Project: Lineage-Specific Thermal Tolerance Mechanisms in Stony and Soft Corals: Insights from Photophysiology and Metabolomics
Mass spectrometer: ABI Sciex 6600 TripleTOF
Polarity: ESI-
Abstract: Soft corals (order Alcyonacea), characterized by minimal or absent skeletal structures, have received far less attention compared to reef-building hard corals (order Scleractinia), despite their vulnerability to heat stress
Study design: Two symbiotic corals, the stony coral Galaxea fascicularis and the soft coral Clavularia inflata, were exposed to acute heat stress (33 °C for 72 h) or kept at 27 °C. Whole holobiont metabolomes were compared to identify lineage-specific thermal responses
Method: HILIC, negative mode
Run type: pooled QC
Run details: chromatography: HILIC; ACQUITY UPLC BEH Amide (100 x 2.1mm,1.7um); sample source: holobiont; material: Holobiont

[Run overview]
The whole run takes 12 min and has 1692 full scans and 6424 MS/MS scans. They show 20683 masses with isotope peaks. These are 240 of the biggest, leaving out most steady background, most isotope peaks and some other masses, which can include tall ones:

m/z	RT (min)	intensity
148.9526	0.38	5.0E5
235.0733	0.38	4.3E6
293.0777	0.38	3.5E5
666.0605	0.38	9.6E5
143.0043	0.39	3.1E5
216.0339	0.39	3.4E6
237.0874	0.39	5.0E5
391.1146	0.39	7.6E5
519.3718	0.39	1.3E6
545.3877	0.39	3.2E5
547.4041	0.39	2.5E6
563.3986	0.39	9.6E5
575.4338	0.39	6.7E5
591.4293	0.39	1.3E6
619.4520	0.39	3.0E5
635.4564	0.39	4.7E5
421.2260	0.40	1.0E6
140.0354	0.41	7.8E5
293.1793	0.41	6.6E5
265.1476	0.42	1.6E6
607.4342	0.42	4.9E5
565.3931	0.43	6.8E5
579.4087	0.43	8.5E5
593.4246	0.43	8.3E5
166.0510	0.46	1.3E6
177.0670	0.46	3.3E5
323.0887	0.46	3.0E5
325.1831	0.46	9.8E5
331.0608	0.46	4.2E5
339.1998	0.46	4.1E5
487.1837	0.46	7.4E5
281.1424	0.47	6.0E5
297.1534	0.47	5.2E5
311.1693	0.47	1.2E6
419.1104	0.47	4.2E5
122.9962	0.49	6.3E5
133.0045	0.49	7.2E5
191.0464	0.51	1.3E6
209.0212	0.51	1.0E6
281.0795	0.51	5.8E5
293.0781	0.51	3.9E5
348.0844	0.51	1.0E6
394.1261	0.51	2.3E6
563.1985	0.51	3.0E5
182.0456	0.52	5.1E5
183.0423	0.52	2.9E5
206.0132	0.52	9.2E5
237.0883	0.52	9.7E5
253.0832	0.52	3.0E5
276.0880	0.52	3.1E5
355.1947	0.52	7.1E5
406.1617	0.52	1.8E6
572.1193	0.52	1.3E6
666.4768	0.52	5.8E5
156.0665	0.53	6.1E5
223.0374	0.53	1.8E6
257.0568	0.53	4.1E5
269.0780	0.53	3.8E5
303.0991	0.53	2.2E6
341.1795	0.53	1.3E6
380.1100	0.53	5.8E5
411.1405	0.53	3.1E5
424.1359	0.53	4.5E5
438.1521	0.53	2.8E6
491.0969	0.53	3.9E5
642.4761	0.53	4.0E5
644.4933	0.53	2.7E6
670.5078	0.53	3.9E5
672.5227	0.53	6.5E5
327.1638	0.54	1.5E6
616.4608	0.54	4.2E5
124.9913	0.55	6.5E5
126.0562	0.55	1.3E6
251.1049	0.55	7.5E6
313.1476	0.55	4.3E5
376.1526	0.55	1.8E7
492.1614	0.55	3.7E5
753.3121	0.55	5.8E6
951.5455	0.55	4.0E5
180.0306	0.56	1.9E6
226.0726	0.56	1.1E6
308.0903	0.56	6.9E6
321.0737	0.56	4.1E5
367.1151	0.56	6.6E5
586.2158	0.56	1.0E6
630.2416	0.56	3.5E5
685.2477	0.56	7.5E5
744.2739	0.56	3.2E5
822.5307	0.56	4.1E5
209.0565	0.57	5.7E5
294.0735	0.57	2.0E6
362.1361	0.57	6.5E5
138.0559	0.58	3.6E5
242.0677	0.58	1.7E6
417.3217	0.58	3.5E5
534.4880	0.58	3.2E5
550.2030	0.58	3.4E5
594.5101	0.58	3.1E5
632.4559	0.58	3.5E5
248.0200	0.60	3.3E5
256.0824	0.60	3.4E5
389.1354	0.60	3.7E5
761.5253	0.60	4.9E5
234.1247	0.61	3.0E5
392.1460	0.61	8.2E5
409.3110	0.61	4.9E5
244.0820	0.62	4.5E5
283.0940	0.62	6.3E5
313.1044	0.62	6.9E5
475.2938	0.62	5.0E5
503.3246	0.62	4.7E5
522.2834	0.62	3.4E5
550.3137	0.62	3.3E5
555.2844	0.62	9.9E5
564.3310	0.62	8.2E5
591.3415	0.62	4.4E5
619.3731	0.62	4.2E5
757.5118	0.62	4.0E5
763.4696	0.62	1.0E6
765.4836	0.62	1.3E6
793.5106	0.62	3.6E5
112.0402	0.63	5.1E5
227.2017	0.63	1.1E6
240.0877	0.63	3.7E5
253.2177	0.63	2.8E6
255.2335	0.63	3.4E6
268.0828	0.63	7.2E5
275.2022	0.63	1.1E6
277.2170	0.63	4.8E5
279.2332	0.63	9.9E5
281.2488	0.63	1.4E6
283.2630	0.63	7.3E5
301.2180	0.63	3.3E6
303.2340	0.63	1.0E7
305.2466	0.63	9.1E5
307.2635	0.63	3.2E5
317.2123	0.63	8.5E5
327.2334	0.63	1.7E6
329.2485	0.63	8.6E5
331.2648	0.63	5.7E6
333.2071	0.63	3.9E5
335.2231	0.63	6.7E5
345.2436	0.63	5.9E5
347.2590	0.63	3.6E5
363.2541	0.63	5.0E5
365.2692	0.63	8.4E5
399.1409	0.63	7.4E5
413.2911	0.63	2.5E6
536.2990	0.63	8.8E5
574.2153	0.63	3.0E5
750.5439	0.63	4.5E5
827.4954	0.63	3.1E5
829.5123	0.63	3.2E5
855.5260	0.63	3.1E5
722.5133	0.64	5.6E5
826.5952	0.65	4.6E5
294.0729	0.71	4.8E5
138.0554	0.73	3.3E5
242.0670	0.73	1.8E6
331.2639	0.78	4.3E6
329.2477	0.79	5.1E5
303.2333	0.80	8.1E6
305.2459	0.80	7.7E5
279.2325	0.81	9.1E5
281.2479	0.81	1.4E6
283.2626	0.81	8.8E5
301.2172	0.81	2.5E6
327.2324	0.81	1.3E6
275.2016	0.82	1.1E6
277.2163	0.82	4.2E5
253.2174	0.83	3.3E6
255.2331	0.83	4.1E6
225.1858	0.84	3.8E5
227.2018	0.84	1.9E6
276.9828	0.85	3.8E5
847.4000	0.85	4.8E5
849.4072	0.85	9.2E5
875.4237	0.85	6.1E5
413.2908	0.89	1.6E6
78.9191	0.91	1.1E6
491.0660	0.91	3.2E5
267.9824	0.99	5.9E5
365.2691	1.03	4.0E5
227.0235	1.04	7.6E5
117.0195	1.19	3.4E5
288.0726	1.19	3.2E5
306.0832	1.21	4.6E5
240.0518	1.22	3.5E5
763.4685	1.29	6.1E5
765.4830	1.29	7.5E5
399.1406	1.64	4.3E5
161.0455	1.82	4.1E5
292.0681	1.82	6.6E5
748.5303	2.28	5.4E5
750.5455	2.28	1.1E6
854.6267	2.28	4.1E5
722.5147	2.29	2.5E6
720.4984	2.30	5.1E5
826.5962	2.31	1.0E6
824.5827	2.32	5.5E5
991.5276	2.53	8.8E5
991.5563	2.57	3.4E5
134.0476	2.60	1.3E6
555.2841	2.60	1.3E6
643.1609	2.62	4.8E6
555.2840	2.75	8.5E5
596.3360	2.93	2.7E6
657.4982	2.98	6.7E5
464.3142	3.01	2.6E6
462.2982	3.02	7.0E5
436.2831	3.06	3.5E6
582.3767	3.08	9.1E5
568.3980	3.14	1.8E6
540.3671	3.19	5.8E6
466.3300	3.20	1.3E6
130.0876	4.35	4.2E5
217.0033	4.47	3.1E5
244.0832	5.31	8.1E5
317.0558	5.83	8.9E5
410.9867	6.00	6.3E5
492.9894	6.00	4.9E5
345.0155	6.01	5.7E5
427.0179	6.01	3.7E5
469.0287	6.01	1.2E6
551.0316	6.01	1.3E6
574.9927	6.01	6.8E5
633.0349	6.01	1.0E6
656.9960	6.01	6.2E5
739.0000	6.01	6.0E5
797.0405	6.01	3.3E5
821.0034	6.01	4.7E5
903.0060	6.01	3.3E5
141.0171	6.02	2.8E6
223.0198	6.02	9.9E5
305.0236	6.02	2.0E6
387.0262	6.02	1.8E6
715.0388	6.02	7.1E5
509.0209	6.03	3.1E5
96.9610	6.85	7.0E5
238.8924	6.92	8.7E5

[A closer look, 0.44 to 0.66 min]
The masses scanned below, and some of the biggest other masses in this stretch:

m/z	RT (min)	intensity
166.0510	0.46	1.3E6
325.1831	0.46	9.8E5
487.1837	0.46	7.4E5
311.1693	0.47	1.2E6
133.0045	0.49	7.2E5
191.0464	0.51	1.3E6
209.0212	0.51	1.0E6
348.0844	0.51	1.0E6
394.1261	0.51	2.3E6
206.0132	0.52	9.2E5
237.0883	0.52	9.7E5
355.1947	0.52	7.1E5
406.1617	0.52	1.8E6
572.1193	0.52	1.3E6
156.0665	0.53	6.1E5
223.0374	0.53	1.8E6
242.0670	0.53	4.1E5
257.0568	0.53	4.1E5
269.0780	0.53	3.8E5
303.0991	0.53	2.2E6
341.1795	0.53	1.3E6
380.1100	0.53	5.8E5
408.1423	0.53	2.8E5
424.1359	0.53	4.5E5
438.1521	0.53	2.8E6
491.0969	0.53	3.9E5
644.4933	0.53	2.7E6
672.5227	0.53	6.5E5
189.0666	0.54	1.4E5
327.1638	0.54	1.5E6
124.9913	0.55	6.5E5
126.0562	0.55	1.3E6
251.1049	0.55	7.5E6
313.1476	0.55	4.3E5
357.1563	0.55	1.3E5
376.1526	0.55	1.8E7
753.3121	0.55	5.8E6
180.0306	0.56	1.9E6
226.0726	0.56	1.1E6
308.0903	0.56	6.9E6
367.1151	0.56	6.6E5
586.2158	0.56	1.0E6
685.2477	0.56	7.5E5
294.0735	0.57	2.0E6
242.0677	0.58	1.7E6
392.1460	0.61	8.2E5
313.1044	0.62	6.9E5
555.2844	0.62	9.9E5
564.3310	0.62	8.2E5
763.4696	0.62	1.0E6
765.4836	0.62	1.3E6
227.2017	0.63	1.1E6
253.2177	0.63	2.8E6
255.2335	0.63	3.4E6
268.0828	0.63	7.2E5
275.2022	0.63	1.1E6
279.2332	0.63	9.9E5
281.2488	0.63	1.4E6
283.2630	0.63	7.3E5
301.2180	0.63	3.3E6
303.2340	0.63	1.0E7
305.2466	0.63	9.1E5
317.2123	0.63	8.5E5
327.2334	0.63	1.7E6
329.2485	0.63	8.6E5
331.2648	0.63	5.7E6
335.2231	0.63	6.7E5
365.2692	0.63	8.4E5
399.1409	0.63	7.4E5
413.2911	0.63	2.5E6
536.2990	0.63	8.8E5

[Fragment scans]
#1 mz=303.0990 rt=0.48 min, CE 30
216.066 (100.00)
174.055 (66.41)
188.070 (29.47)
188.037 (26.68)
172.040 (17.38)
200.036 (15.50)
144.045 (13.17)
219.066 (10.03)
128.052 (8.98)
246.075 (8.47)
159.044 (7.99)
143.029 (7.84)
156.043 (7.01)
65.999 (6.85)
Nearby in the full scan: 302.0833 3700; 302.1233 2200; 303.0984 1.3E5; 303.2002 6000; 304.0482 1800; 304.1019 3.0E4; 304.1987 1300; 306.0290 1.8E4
Likely formula C15H16N2O5 ([M-H]-, ion C15H15N2O5-).
Peak formulas, by exact mass:
  m/z 246.075 C13H12NO4- (C2H3NO lost)
  m/z 219.066 C12H11O4- (C3H4N2O lost)
  m/z 216.066 C12H10NO3- (C3H5NO2 lost)
  m/z 200.036 C11H6NO3- (C4H9NO2 lost)
  m/z 188.070 C11H10NO2- (C4H5NO3 lost)
  m/z 174.055 C10H8NO2- (C5H7NO3 lost)
  m/z 172.040 C10H6NO2- (C5H9NO3 lost)
  m/z 159.044 C10H7O2- (C5H8N2O3 lost)
  m/z 144.045 C9H6NO- (C6H9NO4 lost)
  m/z 128.052 C9H6N- (C6H9NO5 lost)
  m/z 65.999 C3NO-

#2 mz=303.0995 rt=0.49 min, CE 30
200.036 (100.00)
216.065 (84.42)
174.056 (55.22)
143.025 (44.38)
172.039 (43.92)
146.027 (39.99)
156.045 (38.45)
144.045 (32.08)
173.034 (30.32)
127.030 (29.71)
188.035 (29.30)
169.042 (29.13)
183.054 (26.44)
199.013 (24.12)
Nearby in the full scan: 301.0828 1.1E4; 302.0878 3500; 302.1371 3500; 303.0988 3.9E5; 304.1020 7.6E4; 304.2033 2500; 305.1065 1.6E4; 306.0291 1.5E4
Likely formula C15H16N2O5 ([M-H]-, ion C15H15N2O5-). A better scan would help confirm this.
Peak formulas, by exact mass:
  m/z 216.065 C12H10NO3- (C3H5NO2 lost)
  m/z 200.036 C11H6NO3- (C4H9NO2 lost)
  m/z 188.035 C10H6NO3- (C5H9NO2 lost)
  m/z 183.054 C11H7N2O- (C4H8O4 lost)
  m/z 174.056 C10H8NO2- (C5H7NO3 lost)
  m/z 173.034 C9H5N2O2- (C6H10O3 lost)
  m/z 172.039 C10H6NO2- (C5H9NO3 lost)
  m/z 156.045 C10H6NO- (C5H9NO4 lost)
  m/z 144.045 C9H6NO- (C6H9NO4 lost)

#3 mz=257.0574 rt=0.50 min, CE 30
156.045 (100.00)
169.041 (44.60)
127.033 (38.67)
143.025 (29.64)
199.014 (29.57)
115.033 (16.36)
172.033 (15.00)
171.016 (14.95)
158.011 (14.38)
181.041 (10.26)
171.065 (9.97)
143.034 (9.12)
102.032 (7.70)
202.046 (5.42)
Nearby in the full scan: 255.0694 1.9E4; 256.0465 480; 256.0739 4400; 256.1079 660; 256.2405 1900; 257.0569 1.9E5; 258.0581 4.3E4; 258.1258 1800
Likely formula C13H10N2O4 ([M-H]-, ion C13H9N2O4-). A better scan would help confirm this.
Structure candidates for C13H10N2O4 [M-H]-, most likely first:
  0.31 Thalidomide, O=C1N=C(O)CCC1N1C(=O)c2ccccc2C1=O
  0.06 COC(=O)C1C(=O)N(CC#N)C(=O)c2ccccc21
  0.63 something else
Peak formulas, by exact mass:
  m/z 156.045 C10H6NO- (C3H3NO3 lost)

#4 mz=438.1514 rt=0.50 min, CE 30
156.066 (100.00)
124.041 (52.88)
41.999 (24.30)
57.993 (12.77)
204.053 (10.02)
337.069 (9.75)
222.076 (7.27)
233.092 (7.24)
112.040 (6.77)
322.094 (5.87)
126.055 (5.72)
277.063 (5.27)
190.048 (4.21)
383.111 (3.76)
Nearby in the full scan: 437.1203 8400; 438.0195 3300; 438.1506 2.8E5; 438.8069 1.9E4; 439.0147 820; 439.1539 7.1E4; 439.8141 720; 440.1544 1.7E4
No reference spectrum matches. Formula candidates: C19H24N3O9- 0.33. Small ions: 112.040 C5H6NO2-.

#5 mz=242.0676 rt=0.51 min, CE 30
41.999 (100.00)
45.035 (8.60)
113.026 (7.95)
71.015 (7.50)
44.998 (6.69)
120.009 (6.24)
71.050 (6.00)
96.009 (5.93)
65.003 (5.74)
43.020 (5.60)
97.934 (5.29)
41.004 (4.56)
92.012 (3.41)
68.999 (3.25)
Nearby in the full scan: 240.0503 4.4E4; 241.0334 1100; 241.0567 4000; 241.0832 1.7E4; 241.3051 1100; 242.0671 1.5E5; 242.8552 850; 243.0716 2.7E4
Ion formula C10H12NO6-; adduct and structure open.
Peak formulas, by exact mass:
  m/z 96.009 C4H2NO2- (C6H10O4 lost)
  m/z 71.050 C4H7O- (C6H5NO5 lost)
  m/z 71.015 C3H3O2- (C7H9NO4 lost)
  m/z 65.003 C4HO- (C6H11NO5 lost)
  m/z 45.035 C2H5O- (C8H7NO5 lost)
  m/z 44.998 CHO2- (C9H11NO4 lost)
  m/z 43.020 C2H3O- (C8H9NO5 lost)
  m/z 41.999 CNO-
  m/z 41.004 C2HO-

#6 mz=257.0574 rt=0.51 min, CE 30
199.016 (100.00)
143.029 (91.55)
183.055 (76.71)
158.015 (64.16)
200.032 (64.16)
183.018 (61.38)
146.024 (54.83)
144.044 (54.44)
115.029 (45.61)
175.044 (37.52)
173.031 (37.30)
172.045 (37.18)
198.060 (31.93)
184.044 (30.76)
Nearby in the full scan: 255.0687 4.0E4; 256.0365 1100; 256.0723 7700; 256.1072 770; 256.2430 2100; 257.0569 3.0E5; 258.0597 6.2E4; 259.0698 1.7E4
Best ion formula, uncertain: C13H9N2O4-.

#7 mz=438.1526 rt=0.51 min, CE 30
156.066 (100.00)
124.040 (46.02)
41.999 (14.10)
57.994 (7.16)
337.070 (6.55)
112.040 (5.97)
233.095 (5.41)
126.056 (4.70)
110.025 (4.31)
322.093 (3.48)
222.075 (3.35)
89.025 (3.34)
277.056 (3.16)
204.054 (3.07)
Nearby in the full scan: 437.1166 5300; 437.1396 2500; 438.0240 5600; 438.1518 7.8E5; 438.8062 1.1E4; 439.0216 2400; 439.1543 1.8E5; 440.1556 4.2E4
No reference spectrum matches. Formula candidates: C19H24N3O9- 0.35. Small ions: 112.040 C5H6NO2-.

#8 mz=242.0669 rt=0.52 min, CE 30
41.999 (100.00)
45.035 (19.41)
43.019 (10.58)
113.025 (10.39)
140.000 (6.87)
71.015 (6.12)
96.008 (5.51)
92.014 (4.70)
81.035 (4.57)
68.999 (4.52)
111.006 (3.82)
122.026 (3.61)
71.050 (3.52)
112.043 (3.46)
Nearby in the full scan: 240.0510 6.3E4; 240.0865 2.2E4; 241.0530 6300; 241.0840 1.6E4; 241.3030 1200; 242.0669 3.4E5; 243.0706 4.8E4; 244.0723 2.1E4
Ion formula C10H12NO6-; adduct and structure open.
Peak formulas, by exact mass:
  m/z 113.025 C5H5O3- (C5H7NO3 lost)
  m/z 96.008 C4H2NO2- (C6H10O4 lost)
  m/z 81.035 C5H5O- (C5H7NO5 lost)
  m/z 71.015 C3H3O2- (C7H9NO4 lost)
  m/z 68.999 C3HO2- (C7H11NO4 lost)
  m/z 45.035 C2H5O- (C8H7NO5 lost)
  m/z 43.019 C2H3O- (C8H9NO5 lost)
  m/z 41.999 CNO-

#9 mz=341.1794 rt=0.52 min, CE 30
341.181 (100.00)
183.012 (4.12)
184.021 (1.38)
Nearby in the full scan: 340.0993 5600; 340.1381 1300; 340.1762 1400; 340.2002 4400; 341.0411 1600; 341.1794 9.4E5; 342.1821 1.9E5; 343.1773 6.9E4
Likely formula C18H30O4S ([M-H]-, ion C18H29O4S-). Likely class: Benzene and substituted derivatives.
Peak formulas, by exact mass:
  m/z 341.181 C18H29O4S- precursor
  m/z 183.012 C8H7O3S- (C10H22O lost)

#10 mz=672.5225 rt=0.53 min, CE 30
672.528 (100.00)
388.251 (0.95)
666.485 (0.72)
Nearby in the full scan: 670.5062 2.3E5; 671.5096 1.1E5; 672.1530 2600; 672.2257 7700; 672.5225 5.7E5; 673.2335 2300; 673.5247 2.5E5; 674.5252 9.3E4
Best ion formula, uncertain: C37H72N2O6P-. What was isolated is the M+1 isotope of that ion.

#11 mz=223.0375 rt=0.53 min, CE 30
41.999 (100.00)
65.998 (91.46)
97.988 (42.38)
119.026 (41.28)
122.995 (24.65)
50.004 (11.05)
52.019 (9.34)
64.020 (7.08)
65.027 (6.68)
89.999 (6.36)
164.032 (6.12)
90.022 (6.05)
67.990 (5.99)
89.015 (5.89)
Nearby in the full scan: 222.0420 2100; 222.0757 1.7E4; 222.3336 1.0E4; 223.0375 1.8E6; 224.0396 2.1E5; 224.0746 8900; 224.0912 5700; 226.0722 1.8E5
Likely formula C8H6N2O3 ([M+HCOO]-, ion C9H7N2O5-). This ion alone may not settle the call.
Peak formulas, by exact mass:
  m/z 97.988 C3NO3- (C6H7NO2 lost)
  m/z 65.998 C3NO- (C6H7NO4 lost)
  m/z 64.020 C4H2N- (C5H5NO5 lost)
  m/z 52.019 C3H2N- (C6H5NO5 lost)
  m/z 50.004 C3N- (C6H7NO5 lost)
  m/z 41.999 CNO- (C8H7NO4 lost)

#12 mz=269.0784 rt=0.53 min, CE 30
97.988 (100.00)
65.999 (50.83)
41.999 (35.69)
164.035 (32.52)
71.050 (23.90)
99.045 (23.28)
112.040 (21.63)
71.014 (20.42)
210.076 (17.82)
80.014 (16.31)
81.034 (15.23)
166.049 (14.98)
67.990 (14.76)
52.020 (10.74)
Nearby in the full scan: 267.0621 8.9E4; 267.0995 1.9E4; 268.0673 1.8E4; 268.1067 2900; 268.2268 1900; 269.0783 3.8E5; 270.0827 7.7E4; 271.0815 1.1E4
Likely formula C11H14N2O6 ([M-H]-, ion C11H13N2O6-).
Peak formulas, by exact mass:
  m/z 210.076 C10H12NO4- (CHNO2 lost)
  m/z 166.049 C8H8NO3- (C3H5NO3 lost)
  m/z 164.035 C8H6NO3- (C3H7NO3 lost)
  m/z 112.040 C5H6NO2- (C6H7NO4 lost)
  m/z 99.045 C5H7O2- (C6H6N2O4 lost)
  m/z 97.988 C3NO3- (C8H13NO3 lost)
  m/z 81.034 C5H5O- (C6H8N2O5 lost)
  m/z 80.014 C4H2NO- (C7H11NO5 lost)
  m/z 71.050 C4H7O- (C7H6N2O5 lost)
  m/z 71.014 C3H3O2- (C8H10N2O4 lost)
  m/z 65.999 C3NO-
  m/z 52.020 C3H2N-
  m/z 41.999 CNO-

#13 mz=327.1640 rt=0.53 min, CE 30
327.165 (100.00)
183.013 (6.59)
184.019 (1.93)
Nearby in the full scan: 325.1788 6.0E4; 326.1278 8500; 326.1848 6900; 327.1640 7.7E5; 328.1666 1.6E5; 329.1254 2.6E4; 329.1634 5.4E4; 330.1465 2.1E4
Likely formula C17H28O4S ([M-H]-, ion C17H27O4S-). Likely class: Benzene and substituted derivatives.
Peak formulas, by exact mass:
  m/z 327.165 C17H27O4S- precursor
  m/z 183.013 C8H7O3S- (C9H20O lost)

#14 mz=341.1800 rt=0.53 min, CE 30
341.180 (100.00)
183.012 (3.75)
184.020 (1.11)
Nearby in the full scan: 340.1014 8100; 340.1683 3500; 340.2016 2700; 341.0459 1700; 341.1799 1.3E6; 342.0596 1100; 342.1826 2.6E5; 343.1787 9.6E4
Likely formula C18H30O4S ([M-H]-, ion C18H29O4S-). Likely class: Benzene and substituted derivatives.
Peak formulas, by exact mass:
  m/z 341.180 C18H29O4S- precursor
  m/z 183.012 C8H7O3S- (C10H22O lost)

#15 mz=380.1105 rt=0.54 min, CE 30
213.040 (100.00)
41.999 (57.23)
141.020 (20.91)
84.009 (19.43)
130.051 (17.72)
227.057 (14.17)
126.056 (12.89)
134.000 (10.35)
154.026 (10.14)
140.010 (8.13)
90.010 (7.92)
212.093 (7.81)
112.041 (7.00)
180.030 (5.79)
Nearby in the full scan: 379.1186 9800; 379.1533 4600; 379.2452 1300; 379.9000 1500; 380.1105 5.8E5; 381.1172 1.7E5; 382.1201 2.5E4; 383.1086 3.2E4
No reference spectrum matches. Formula candidates: C16H18N3O8- 0.54. The first would be C16H19N3O8 as [M-H]-. Under C16H18N3O8-: fragment formulas: 227.057 C10H11O6-, 213.040 C9H9O6-, 212.093 C10H14NO4-, 180.030 C8H6NO4-, 154.026 C5H4N3O3-, 141.020 C6H5O4-, 140.010 C4H2N3O3-, 130.051 C5H8NO3-, 126.056 C6H8NO2-, 112.041 C5H6NO2-, 90.010 C4N3-, 84.009 C3H2NO2-, 41.999 CNO-.

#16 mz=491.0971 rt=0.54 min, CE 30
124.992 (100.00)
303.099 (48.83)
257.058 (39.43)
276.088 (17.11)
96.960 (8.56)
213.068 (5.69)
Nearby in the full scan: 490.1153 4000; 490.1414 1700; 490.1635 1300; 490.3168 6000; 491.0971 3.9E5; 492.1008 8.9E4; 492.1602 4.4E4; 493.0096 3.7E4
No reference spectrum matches. Formula candidates: C18H23N2O12S- 0.10.

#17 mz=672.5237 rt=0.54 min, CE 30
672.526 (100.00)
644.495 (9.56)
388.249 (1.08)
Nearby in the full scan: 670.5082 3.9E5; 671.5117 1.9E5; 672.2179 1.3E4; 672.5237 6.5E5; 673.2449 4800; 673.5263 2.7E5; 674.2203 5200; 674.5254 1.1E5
Best ion formula, uncertain: C37H72N2O6P-. What was isolated is the M+1 isotope of that ion.

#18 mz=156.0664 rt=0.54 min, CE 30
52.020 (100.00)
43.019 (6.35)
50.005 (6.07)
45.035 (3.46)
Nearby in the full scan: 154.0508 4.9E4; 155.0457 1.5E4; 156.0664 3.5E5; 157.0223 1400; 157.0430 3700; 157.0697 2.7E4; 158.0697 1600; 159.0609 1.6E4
Ion formula C7H10NO3-; adduct and structure open.
Peak formulas, by exact mass:
  m/z 52.020 C3H2N- (C4H8O3 lost)
  m/z 50.005 C3N- (C4H10O3 lost)
  m/z 43.019 C2H3O- (C5H7NO2 lost)

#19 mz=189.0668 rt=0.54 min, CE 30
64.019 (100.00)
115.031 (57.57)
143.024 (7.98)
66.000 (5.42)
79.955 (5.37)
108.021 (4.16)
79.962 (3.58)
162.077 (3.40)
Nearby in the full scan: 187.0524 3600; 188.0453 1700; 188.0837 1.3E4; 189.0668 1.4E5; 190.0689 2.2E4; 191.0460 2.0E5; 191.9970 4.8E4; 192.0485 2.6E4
Best ion formula, uncertain: C10H9N2O2-.
Peak formulas, by exact mass:
  m/z 66.000 C3NO- (C7H9NO lost)
  m/z 64.019 C4H2N- (C6H7NO2 lost)

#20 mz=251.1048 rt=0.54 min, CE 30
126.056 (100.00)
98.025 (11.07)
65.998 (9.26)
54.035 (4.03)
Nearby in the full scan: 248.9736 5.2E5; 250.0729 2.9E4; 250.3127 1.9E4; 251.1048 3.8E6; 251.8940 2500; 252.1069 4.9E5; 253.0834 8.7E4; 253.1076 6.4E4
Best ion formula, uncertain: C12H15N2O4-.
Peak formulas, by exact mass:
  m/z 126.056 C6H8NO2- (C6H7NO2 lost)
  m/z 98.025 C4H4NO2- (C8H11NO2 lost)
  m/z 65.998 C3NO- (C9H15NO3 lost)
  m/z 54.035 C3H4N- (C9H11NO4 lost)

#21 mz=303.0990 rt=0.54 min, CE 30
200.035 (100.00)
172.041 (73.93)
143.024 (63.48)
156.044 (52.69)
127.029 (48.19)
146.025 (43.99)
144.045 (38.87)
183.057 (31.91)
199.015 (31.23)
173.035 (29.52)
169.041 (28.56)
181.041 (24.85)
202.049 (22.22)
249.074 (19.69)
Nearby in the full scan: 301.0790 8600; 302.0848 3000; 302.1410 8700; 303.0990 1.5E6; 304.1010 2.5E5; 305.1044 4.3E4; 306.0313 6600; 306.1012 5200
Likely formula C15H16N2O5 ([M-H]-, ion C15H15N2O5-).
Peak formulas, by exact mass:
  m/z 202.049 C11H8NO3- (C4H7NO2 lost)
  m/z 200.035 C11H6NO3- (C4H9NO2 lost)
  m/z 183.057 C11H7N2O- (C4H8O4 lost)
  m/z 173.035 C9H5N2O2- (C6H10O3 lost)
  m/z 172.041 C10H6NO2- (C5H9NO3 lost)
  m/z 156.044 C10H6NO- (C5H9NO4 lost)
  m/z 144.045 C9H6NO- (C6H9NO4 lost)

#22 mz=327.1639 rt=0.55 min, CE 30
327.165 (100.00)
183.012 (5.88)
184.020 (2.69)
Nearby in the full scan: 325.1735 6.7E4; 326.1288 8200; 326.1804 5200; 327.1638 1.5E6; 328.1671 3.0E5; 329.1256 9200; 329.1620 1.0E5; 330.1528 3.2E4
Likely formula C17H28O4S ([M-H]-, ion C17H27O4S-). Likely class: Benzene and substituted derivatives.
Peak formulas, by exact mass:
  m/z 327.165 C17H27O4S- precursor
  m/z 183.012 C8H7O3S- (C9H20O lost)

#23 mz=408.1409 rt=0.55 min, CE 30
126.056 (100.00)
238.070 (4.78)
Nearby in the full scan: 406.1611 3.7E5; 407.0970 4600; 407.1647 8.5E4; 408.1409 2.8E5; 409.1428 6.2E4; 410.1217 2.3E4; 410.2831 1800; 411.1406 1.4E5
Best ion formula, uncertain: C18H22N3O8-.
Peak formulas, by exact mass:
  m/z 238.070 C11H12NO5- (C7H10N2O3 lost)
  m/z 126.056 C6H8NO2-

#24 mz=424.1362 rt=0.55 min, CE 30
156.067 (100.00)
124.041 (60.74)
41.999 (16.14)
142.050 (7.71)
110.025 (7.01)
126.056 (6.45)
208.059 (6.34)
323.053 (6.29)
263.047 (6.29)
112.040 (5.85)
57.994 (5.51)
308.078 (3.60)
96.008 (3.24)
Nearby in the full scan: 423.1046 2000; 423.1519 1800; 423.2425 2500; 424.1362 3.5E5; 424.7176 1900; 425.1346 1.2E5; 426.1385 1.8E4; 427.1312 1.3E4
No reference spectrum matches. Formula candidates: C18H22N3O9- 0.35. Small ions: 112.040 C5H6NO2-, 110.025 C5H4NO2-.

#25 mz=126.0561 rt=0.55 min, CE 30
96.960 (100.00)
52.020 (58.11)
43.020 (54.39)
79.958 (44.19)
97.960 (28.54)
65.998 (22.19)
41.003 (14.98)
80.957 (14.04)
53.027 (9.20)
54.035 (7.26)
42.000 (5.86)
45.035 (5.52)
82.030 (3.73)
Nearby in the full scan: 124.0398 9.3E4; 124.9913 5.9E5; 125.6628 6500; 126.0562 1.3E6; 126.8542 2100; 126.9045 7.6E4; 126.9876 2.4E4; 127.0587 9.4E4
Appears at about the same time as scan 20, whose fragments include this mass, so it may be a piece formed before the scan. Going by this scan only: Ion formula C6H8NO2-; adduct and structure open. Much of the strong signal is not assigned to this ion.

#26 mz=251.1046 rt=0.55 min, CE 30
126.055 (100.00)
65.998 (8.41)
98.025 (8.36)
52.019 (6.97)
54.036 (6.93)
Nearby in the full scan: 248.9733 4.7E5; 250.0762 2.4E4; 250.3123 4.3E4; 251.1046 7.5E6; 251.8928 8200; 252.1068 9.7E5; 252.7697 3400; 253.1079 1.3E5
Best ion formula, uncertain: C12H15N2O4-.
Peak formulas, by exact mass:
  m/z 126.055 C6H8NO2- (C6H7NO2 lost)
  m/z 98.025 C4H4NO2- (C8H11NO2 lost)
  m/z 65.998 C3NO- (C9H15NO3 lost)
  m/z 54.036 C3H4N- (C9H11NO4 lost)
  m/z 52.019 C3H2N- (C9H13NO4 lost)

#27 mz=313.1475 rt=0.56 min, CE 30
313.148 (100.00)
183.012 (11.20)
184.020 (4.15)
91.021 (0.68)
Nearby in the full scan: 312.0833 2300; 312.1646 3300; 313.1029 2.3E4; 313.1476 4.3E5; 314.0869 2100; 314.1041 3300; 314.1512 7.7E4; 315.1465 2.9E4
Likely formula C16H26O4S ([M-H]-, ion C16H25O4S-). Likely class: Benzene and substituted derivatives.
Peak formulas, by exact mass:
  m/z 313.148 C16H25O4S- precursor
  m/z 183.012 C8H7O3S- (C8H18O lost)
  m/z 91.021 C3H7OS-

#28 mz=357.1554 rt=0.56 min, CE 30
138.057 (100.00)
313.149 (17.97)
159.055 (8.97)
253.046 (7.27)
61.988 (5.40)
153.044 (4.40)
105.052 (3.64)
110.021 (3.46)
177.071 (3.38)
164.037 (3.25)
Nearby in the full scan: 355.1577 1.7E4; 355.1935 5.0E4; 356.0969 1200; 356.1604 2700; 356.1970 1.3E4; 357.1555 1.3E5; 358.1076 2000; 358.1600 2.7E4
Best ion formula, uncertain: C14H29O8S-. This ion alone may not settle the call.

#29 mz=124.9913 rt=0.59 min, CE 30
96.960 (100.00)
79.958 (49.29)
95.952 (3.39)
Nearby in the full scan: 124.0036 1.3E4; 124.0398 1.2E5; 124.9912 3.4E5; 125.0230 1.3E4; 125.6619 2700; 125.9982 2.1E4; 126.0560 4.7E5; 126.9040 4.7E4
[M-H]- of C2H6O4S, probably Ethyl sulfate, CCOS(=O)(=O)O. Likely class: Organic sulfuric acids and derivatives.
Structure candidates for C2H6O4S [M-H]-, most likely first:
  0.80 Ethyl sulfate, CCOS(=O)(=O)O
  0.20 something else
Peak formulas, by exact mass:
  m/z 96.960 HO4S- hydrogen sulfate

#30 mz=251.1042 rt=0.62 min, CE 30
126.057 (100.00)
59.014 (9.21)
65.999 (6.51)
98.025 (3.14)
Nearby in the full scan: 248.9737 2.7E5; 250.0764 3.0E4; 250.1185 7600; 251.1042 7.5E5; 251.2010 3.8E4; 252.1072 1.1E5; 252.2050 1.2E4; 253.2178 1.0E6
Best ion formula, uncertain: C12H15N2O4-.
Peak formulas, by exact mass:
  m/z 126.057 C6H8NO2- (C6H7NO2 lost)
  m/z 65.999 C3NO- (C9H15NO3 lost)
  m/z 59.014 C2H3O2- (C10H12N2O2 lost)

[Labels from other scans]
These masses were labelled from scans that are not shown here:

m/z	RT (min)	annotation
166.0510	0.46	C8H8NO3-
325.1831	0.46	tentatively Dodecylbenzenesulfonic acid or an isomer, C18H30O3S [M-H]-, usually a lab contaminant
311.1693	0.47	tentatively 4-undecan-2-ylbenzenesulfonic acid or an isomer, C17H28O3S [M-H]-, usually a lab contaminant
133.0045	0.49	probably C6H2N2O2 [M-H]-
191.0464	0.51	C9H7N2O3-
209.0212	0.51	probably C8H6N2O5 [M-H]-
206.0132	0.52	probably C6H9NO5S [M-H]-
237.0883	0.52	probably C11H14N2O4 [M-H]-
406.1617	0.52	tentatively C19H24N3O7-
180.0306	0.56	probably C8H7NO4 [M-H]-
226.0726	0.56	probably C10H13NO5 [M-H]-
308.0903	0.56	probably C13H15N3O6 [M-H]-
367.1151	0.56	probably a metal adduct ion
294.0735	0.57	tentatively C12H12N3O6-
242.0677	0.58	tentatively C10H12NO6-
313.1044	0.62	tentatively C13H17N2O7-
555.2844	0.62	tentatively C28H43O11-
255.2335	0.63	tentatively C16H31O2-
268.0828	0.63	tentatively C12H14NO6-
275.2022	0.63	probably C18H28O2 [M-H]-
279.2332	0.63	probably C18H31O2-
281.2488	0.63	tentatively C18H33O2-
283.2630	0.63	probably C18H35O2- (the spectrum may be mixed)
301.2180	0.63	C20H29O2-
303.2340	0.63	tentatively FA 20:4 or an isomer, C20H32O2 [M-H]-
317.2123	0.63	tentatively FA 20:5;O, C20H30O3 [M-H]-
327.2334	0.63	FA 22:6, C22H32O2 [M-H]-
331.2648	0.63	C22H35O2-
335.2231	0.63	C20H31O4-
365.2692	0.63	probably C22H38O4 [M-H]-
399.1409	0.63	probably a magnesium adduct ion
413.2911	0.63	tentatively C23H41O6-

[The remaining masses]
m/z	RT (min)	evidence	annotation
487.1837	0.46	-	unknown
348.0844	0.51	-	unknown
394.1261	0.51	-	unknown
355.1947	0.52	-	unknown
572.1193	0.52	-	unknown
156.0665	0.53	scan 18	C7H10NO3-
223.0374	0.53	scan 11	probably C8H6N2O3 [M+HCOO]-
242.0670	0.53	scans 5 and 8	C10H12NO6-
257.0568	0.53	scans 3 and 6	probably C13H10N2O4 [M-H]-
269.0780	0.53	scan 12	probably C11H14N2O6 [M-H]-
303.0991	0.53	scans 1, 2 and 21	probably C15H16N2O5 [M-H]-
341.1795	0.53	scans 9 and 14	probably C18H30O4S [M-H]-
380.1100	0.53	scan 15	unknown
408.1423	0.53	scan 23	tentatively C18H22N3O8-
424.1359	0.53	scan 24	unknown
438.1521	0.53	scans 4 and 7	unknown
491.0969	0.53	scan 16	unknown
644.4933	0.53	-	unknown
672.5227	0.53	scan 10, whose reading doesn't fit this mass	unknown
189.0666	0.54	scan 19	tentatively C10H9N2O2-
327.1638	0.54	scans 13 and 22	probably C17H28O4S [M-H]-
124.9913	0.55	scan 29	likely Ethyl sulfate, C2H6O4S [M-H]-
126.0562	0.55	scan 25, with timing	C6H8NO2-, probably an in-source fragment of the molecule that gives 251.1049 (tentatively C12H15N2O4-)
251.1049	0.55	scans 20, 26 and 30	tentatively C12H15N2O4-
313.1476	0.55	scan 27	probably C16H26O4S [M-H]-
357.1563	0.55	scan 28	tentatively C14H29O8S-
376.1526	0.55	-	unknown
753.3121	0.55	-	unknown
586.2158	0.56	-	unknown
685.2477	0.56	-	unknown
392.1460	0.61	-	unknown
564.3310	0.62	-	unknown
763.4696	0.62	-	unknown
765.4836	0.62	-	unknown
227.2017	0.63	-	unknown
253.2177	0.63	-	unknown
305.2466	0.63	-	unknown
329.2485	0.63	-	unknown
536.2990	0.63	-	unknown